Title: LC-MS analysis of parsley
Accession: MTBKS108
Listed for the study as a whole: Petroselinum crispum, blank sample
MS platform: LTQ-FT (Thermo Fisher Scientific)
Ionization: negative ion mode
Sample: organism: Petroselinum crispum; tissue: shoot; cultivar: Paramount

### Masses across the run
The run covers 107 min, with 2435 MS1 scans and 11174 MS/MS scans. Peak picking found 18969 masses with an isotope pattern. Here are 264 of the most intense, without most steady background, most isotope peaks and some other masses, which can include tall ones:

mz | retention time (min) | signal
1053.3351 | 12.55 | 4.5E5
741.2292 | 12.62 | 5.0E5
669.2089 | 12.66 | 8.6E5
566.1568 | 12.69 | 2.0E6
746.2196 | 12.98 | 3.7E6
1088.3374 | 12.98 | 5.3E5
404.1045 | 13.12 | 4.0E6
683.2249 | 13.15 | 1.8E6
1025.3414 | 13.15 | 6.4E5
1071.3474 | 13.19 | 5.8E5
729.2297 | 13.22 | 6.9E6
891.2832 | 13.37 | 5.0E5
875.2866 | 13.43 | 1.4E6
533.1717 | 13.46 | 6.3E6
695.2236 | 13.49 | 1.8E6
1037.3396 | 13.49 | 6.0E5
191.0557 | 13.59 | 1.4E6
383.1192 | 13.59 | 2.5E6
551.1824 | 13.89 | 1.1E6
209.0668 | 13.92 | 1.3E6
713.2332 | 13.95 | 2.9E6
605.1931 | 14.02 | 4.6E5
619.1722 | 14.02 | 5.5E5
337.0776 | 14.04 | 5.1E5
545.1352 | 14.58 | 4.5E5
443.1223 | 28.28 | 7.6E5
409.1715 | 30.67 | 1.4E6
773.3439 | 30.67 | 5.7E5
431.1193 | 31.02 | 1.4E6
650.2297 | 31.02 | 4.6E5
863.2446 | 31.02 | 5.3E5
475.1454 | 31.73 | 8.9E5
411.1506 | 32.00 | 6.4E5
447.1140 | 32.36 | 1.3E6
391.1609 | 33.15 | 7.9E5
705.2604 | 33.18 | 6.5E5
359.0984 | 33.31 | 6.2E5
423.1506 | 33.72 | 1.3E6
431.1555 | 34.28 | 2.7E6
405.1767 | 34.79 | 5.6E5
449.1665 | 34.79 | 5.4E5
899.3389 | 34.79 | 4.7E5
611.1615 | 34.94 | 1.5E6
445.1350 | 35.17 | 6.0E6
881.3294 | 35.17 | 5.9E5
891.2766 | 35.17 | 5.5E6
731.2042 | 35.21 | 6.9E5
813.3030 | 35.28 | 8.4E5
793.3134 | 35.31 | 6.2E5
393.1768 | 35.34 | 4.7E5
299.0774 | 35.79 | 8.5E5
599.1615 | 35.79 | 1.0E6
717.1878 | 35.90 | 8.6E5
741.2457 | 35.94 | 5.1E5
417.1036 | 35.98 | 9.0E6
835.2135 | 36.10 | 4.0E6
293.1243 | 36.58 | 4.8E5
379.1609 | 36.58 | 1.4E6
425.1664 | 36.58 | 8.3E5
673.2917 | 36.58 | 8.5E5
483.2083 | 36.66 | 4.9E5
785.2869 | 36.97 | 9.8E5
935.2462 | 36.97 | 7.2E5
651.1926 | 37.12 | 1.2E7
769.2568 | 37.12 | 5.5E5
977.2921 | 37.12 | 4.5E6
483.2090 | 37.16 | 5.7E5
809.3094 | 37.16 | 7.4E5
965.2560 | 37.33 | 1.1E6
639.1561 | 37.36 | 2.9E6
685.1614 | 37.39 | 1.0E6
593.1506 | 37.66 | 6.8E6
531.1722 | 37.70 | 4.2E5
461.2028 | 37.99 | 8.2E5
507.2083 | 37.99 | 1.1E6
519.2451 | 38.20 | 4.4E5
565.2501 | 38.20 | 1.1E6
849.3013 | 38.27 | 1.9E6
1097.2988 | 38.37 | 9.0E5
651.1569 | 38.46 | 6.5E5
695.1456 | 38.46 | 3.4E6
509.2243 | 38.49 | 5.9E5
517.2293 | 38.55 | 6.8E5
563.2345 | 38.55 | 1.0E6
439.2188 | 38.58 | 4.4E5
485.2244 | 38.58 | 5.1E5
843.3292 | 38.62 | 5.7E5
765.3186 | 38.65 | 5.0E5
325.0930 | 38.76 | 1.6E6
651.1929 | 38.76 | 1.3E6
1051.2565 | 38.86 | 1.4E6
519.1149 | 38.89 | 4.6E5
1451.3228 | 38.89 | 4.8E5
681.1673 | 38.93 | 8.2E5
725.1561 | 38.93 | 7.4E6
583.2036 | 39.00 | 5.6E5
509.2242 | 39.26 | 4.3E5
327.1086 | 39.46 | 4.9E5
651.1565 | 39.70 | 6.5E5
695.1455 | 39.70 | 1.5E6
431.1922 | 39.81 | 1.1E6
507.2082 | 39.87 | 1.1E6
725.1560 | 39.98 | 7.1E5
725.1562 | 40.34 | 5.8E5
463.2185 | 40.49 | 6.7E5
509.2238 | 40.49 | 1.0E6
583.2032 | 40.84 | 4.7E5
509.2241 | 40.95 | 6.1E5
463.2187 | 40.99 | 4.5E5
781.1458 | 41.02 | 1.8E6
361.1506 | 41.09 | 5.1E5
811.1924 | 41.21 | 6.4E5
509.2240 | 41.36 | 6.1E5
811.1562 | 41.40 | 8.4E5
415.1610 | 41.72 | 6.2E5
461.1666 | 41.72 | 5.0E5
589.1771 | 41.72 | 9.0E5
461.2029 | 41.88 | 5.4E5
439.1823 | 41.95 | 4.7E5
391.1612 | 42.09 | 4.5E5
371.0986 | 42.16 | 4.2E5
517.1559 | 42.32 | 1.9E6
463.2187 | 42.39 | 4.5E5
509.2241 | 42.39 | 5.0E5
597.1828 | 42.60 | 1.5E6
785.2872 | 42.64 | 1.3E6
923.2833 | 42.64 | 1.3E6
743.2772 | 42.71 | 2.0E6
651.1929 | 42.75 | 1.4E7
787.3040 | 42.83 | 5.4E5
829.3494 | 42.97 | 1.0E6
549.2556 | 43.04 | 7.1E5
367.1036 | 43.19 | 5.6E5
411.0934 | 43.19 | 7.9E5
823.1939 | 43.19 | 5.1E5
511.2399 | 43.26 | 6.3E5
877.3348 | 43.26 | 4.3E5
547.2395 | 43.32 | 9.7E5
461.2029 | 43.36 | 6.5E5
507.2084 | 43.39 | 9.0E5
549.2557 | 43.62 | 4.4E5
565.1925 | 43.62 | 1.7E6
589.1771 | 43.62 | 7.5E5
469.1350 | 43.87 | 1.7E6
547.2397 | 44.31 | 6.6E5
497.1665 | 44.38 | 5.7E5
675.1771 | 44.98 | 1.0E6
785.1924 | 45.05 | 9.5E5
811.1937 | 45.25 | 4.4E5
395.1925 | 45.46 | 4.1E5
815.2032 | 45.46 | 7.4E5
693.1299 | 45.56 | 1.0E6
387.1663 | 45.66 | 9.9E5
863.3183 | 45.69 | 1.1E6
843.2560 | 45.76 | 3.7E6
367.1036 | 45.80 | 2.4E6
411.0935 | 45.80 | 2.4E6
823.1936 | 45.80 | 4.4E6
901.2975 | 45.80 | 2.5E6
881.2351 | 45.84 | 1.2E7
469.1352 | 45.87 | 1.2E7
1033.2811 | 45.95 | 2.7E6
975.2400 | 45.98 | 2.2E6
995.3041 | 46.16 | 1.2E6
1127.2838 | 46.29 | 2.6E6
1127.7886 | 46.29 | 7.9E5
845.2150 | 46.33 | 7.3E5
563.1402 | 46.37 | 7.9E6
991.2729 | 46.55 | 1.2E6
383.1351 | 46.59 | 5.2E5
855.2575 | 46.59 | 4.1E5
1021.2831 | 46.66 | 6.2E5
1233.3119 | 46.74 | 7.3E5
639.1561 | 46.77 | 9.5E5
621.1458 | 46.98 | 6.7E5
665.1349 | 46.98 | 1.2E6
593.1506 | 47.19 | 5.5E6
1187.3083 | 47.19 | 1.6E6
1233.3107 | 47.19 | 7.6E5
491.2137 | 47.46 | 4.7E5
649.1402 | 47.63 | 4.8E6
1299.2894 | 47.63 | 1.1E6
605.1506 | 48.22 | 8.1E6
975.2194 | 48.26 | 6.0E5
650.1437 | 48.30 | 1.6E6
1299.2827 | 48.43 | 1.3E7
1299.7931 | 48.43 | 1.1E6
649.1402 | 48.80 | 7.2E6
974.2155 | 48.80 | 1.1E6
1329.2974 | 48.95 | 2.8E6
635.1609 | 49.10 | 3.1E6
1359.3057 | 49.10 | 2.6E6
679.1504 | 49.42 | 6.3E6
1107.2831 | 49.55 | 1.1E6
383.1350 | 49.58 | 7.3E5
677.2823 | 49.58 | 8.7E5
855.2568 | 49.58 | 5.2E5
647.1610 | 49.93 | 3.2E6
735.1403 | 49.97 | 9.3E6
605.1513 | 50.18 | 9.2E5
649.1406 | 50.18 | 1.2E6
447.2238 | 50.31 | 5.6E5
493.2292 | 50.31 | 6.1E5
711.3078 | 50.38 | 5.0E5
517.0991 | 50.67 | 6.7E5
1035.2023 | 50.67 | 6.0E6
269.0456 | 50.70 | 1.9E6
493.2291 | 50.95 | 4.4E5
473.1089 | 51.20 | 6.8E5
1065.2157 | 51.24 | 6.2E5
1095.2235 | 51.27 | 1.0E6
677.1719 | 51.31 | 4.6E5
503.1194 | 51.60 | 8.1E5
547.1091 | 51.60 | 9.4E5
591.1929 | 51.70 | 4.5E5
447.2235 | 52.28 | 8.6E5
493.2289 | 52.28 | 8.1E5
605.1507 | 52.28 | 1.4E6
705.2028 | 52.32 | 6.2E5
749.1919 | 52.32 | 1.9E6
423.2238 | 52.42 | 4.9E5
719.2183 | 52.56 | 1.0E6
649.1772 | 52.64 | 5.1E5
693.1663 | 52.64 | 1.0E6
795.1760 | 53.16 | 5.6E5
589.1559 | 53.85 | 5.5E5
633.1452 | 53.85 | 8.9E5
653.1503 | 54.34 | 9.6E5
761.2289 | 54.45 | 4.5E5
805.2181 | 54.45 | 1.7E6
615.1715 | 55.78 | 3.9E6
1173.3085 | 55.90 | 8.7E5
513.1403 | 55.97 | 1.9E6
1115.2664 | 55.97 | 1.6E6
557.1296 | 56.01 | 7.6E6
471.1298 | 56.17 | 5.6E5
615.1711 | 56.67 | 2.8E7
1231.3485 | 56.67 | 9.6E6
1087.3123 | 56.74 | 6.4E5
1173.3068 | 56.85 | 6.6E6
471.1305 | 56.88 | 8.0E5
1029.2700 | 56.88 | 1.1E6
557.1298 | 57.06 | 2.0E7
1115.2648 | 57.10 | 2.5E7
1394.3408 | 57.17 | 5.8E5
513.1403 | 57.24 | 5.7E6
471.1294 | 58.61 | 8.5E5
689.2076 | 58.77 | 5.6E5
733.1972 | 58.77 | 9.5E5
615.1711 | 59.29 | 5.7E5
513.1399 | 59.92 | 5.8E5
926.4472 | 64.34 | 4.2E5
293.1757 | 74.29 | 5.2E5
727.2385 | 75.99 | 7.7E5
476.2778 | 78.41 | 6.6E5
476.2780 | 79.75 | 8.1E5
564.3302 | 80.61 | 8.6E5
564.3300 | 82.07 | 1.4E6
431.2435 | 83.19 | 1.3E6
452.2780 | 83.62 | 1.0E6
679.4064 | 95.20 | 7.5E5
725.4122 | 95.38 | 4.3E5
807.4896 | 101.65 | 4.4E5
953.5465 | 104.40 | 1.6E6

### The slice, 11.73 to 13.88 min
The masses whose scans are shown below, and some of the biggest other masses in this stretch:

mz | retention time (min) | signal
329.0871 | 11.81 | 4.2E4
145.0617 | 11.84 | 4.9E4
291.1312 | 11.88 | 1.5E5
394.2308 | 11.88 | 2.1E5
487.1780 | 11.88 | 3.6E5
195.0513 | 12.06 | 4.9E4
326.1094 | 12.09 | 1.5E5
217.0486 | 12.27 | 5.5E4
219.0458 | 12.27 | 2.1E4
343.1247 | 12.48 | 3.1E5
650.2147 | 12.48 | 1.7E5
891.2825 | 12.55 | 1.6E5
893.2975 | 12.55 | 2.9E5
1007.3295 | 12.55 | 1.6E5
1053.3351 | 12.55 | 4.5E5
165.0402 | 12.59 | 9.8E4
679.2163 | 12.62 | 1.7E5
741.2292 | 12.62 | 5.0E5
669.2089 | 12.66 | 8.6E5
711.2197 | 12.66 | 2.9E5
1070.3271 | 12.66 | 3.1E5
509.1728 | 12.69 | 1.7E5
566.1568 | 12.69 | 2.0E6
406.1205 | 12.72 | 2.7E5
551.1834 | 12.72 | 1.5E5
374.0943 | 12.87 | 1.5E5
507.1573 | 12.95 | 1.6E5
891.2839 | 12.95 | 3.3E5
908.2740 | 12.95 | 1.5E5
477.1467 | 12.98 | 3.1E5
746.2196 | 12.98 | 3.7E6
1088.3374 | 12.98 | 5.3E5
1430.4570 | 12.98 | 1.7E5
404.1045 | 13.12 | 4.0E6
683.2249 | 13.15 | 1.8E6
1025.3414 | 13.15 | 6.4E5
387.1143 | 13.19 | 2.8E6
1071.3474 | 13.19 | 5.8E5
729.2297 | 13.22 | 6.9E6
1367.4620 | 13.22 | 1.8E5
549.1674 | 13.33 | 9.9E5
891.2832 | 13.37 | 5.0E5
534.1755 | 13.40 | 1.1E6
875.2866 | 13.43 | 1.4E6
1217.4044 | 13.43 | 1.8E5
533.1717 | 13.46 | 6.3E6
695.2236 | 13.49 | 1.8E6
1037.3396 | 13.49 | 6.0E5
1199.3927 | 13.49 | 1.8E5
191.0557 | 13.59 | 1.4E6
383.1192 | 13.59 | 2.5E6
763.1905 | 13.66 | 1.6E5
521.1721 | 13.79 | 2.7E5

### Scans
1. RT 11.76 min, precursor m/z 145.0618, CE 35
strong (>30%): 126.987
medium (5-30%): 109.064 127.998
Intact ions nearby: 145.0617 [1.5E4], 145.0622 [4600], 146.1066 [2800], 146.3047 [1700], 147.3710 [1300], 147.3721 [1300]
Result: Best ion formula, uncertain: C5H9N2O3-. Some main peaks are unassigned, so the spectrum may be mixed.

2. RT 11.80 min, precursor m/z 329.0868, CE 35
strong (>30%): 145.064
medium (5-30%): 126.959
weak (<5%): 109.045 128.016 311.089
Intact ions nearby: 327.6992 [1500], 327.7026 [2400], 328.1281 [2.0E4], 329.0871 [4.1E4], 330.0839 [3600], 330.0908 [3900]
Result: Formula candidates: C8H18N4O8P- 0.52.

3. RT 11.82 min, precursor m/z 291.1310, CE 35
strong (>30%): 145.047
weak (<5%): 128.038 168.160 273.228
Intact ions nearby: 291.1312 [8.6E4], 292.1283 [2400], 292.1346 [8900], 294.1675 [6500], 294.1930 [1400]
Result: Best ion formula, uncertain: C10H19N4O6-. A better scan would help confirm this.

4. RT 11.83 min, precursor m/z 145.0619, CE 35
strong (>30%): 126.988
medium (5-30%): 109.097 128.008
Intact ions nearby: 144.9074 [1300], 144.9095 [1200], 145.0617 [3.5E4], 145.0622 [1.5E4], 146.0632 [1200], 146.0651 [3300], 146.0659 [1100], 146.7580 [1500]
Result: Best ion formula, uncertain: C5H9N2O3-. Some main peaks are unassigned, so the spectrum may be mixed.

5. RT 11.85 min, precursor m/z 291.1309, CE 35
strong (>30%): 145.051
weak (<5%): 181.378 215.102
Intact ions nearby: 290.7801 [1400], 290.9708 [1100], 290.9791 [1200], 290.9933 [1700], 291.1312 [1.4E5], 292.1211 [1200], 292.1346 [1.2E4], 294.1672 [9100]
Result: Best ion formula, uncertain: C10H19N4O6-. A better scan would help confirm this. Estimated probability 0.69.

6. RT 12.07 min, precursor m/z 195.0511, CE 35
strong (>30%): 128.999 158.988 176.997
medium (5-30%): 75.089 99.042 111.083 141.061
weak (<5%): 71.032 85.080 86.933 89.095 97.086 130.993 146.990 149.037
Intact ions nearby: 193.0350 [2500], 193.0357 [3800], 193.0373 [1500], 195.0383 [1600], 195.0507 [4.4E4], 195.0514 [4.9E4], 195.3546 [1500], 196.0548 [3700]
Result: The ion is C6H11O7-. A better scan would help confirm this. Some main peaks are unassigned, so the spectrum may be mixed. The spectrum may be mixed.

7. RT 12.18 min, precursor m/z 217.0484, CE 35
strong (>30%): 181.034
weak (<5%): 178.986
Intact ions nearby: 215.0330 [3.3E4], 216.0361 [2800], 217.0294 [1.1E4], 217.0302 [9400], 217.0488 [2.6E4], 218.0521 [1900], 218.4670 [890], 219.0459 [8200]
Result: Best ion formula, uncertain: C6H14ClO6-. A better scan would help confirm this. Some main peaks are unassigned, so the spectrum may be mixed.

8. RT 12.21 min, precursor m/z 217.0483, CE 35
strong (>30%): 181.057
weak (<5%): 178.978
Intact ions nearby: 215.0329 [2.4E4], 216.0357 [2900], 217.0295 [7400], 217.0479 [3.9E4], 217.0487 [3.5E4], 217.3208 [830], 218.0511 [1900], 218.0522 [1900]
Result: Best ion formula, uncertain: C6H14ClO6-. A better scan would help confirm this. Some main peaks are unassigned, so the spectrum may be mixed. The spectrum may be mixed.

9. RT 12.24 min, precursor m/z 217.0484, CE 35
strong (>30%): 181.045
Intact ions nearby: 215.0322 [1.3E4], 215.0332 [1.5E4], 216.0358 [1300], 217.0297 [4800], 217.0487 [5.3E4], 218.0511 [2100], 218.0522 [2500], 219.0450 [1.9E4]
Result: Best ion formula, uncertain: C6H14ClO6-. A better scan would help confirm this. Some main peaks are unassigned, so the spectrum may be mixed.

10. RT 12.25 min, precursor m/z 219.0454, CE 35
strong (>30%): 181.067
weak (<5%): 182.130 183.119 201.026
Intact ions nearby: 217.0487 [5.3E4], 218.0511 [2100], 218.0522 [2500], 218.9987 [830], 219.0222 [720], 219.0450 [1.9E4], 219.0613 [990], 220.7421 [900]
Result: Best ion formula, uncertain: C6H14ClO6-. The selected precursor is its M+2 isotope peak.

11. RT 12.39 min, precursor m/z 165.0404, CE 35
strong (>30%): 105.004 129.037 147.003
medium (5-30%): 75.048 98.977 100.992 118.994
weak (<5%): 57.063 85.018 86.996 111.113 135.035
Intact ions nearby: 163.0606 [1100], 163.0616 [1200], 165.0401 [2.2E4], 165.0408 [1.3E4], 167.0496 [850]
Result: Best ion formula, uncertain: C5H9O6-. Some main peaks are unassigned, so the spectrum may be mixed.

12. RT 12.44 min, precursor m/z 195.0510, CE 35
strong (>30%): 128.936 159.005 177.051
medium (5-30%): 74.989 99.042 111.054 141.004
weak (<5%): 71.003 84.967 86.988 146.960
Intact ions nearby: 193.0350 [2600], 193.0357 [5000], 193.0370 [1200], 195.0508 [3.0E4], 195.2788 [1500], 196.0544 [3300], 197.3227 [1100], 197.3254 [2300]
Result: Best ion formula, uncertain: C6H11O7-. Some main peaks are unassigned, so the spectrum may be mixed.

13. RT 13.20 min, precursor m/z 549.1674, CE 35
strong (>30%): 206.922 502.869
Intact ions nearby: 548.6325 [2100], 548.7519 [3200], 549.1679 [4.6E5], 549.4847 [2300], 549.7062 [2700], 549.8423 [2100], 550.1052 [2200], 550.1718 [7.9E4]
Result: Best ion formula, uncertain: C19H33O18-. A better scan would help confirm this. Some main peaks are unassigned, so the spectrum may be mixed.

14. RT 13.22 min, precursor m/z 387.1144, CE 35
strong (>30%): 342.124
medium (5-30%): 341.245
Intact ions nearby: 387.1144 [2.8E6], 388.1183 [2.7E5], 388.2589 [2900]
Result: Best ion formula, uncertain: C13H23O13-. A better scan would help confirm this. Some main peaks are unassigned, so the spectrum may be mixed.

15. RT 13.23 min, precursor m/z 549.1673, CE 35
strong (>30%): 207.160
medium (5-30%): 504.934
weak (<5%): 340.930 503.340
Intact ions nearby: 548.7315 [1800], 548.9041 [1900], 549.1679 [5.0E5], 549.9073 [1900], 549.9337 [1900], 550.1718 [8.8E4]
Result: Best ion formula, uncertain: C19H33O18-. Estimated probability 0.88.
Peak assignments: m/z 207.160 C10H23O4-

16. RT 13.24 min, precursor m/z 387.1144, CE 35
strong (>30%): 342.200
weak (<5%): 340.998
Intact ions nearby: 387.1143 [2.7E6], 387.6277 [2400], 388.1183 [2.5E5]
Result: Best ion formula, uncertain: C13H23O13-. A better scan would help confirm this. Some main peaks are unassigned, so the spectrum may be mixed.

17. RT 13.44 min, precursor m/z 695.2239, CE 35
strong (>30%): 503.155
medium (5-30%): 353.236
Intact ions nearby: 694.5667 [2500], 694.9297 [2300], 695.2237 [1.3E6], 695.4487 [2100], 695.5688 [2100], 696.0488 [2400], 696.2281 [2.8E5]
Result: Best ion formula, uncertain: C25H43O22-. A better scan would help confirm this. Some main peaks are unassigned, so the spectrum may be mixed.

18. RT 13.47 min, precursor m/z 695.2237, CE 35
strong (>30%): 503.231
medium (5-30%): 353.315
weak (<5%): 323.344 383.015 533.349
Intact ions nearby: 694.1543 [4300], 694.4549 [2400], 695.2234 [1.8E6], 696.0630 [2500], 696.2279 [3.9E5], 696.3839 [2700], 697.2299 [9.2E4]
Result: Best ion formula, uncertain: C25H43O22-. A better scan would help confirm this.

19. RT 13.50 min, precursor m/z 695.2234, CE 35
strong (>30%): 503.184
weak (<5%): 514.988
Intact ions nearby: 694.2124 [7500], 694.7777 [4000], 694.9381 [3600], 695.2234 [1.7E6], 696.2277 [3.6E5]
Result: Best ion formula, uncertain: C25H43O22-. A better scan would help confirm this.

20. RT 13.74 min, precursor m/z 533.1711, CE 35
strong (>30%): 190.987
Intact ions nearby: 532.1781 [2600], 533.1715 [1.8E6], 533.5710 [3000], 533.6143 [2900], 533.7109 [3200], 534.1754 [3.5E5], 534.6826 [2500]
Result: Best ion formula, uncertain: C19H33O17-. A better scan would help confirm this. Some main peaks are unassigned, so the spectrum may be mixed.

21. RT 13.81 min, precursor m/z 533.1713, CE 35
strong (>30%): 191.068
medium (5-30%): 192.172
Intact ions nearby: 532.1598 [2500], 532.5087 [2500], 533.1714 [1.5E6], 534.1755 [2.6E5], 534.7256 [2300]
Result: Best ion formula, uncertain: C19H33O17-. A better scan would help confirm this. Some main peaks are unassigned, so the spectrum may be mixed.

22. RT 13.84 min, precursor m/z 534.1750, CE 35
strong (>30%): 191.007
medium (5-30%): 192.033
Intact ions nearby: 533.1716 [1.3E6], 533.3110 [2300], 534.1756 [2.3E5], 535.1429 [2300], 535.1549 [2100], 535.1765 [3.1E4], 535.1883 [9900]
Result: Best ion formula, uncertain: C19H33O17-. The selected precursor is its M+1 isotope peak.

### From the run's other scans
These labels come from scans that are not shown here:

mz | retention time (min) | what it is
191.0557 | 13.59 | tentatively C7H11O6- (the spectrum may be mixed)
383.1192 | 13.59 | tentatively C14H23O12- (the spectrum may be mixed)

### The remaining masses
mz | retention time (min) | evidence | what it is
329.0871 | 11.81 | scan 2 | unassigned
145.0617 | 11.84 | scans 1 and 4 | tentatively C5H9N2O3- (the spectrum may be mixed)
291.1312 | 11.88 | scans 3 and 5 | tentatively C10H19N4O6-
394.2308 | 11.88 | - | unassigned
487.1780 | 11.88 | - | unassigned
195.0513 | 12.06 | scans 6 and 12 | probably C6H11O7- (the spectrum may be mixed)
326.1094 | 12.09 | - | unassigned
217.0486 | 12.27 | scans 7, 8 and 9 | tentatively C6H14ClO6- (the spectrum may be mixed)
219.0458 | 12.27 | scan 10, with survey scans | probably an isotope peak of 217.0481
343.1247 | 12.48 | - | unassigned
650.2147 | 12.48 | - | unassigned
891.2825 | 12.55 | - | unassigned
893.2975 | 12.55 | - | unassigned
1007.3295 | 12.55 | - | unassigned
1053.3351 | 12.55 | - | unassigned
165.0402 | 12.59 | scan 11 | tentatively C5H9O6- (the spectrum may be mixed)
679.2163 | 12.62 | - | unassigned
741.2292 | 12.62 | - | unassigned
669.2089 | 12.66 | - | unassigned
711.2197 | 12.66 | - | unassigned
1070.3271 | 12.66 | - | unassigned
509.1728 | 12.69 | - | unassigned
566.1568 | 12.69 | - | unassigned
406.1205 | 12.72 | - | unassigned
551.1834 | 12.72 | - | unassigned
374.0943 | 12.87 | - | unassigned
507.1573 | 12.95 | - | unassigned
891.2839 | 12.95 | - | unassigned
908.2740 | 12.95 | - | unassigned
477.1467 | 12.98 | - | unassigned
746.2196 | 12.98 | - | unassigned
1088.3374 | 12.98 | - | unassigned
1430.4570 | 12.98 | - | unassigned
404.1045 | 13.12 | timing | probably [M+NO3]- of the molecule that gives 387.1143 (tentatively C12H22O11)
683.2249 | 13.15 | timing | probably [2M-H]- of the molecule that gives 387.1143 (tentatively C12H22O11)
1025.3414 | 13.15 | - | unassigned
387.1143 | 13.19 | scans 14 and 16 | tentatively C13H23O13- (the spectrum may be mixed), which with 404.1045 and 683.2249 fits [M+HCOO]- of C12H22O11
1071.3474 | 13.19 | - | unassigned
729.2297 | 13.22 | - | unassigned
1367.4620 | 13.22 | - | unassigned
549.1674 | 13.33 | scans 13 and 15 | tentatively C19H33O18- (the spectrum may be mixed)
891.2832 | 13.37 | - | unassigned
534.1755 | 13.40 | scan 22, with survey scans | probably an isotope peak of 533.1717
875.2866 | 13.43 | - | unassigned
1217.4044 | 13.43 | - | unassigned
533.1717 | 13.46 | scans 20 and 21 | tentatively C19H33O17- (the spectrum may be mixed)
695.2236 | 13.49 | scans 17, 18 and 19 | tentatively C25H43O22- (the spectrum may be mixed)
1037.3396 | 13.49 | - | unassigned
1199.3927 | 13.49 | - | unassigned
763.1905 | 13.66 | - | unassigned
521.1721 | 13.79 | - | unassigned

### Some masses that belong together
- At 13.19 min, 3 masses probably come from one molecule, C12H22O11: 387.1143 [M+HCOO]-, 404.1045 [M+NO3]- and 683.2249 [2M-H]-.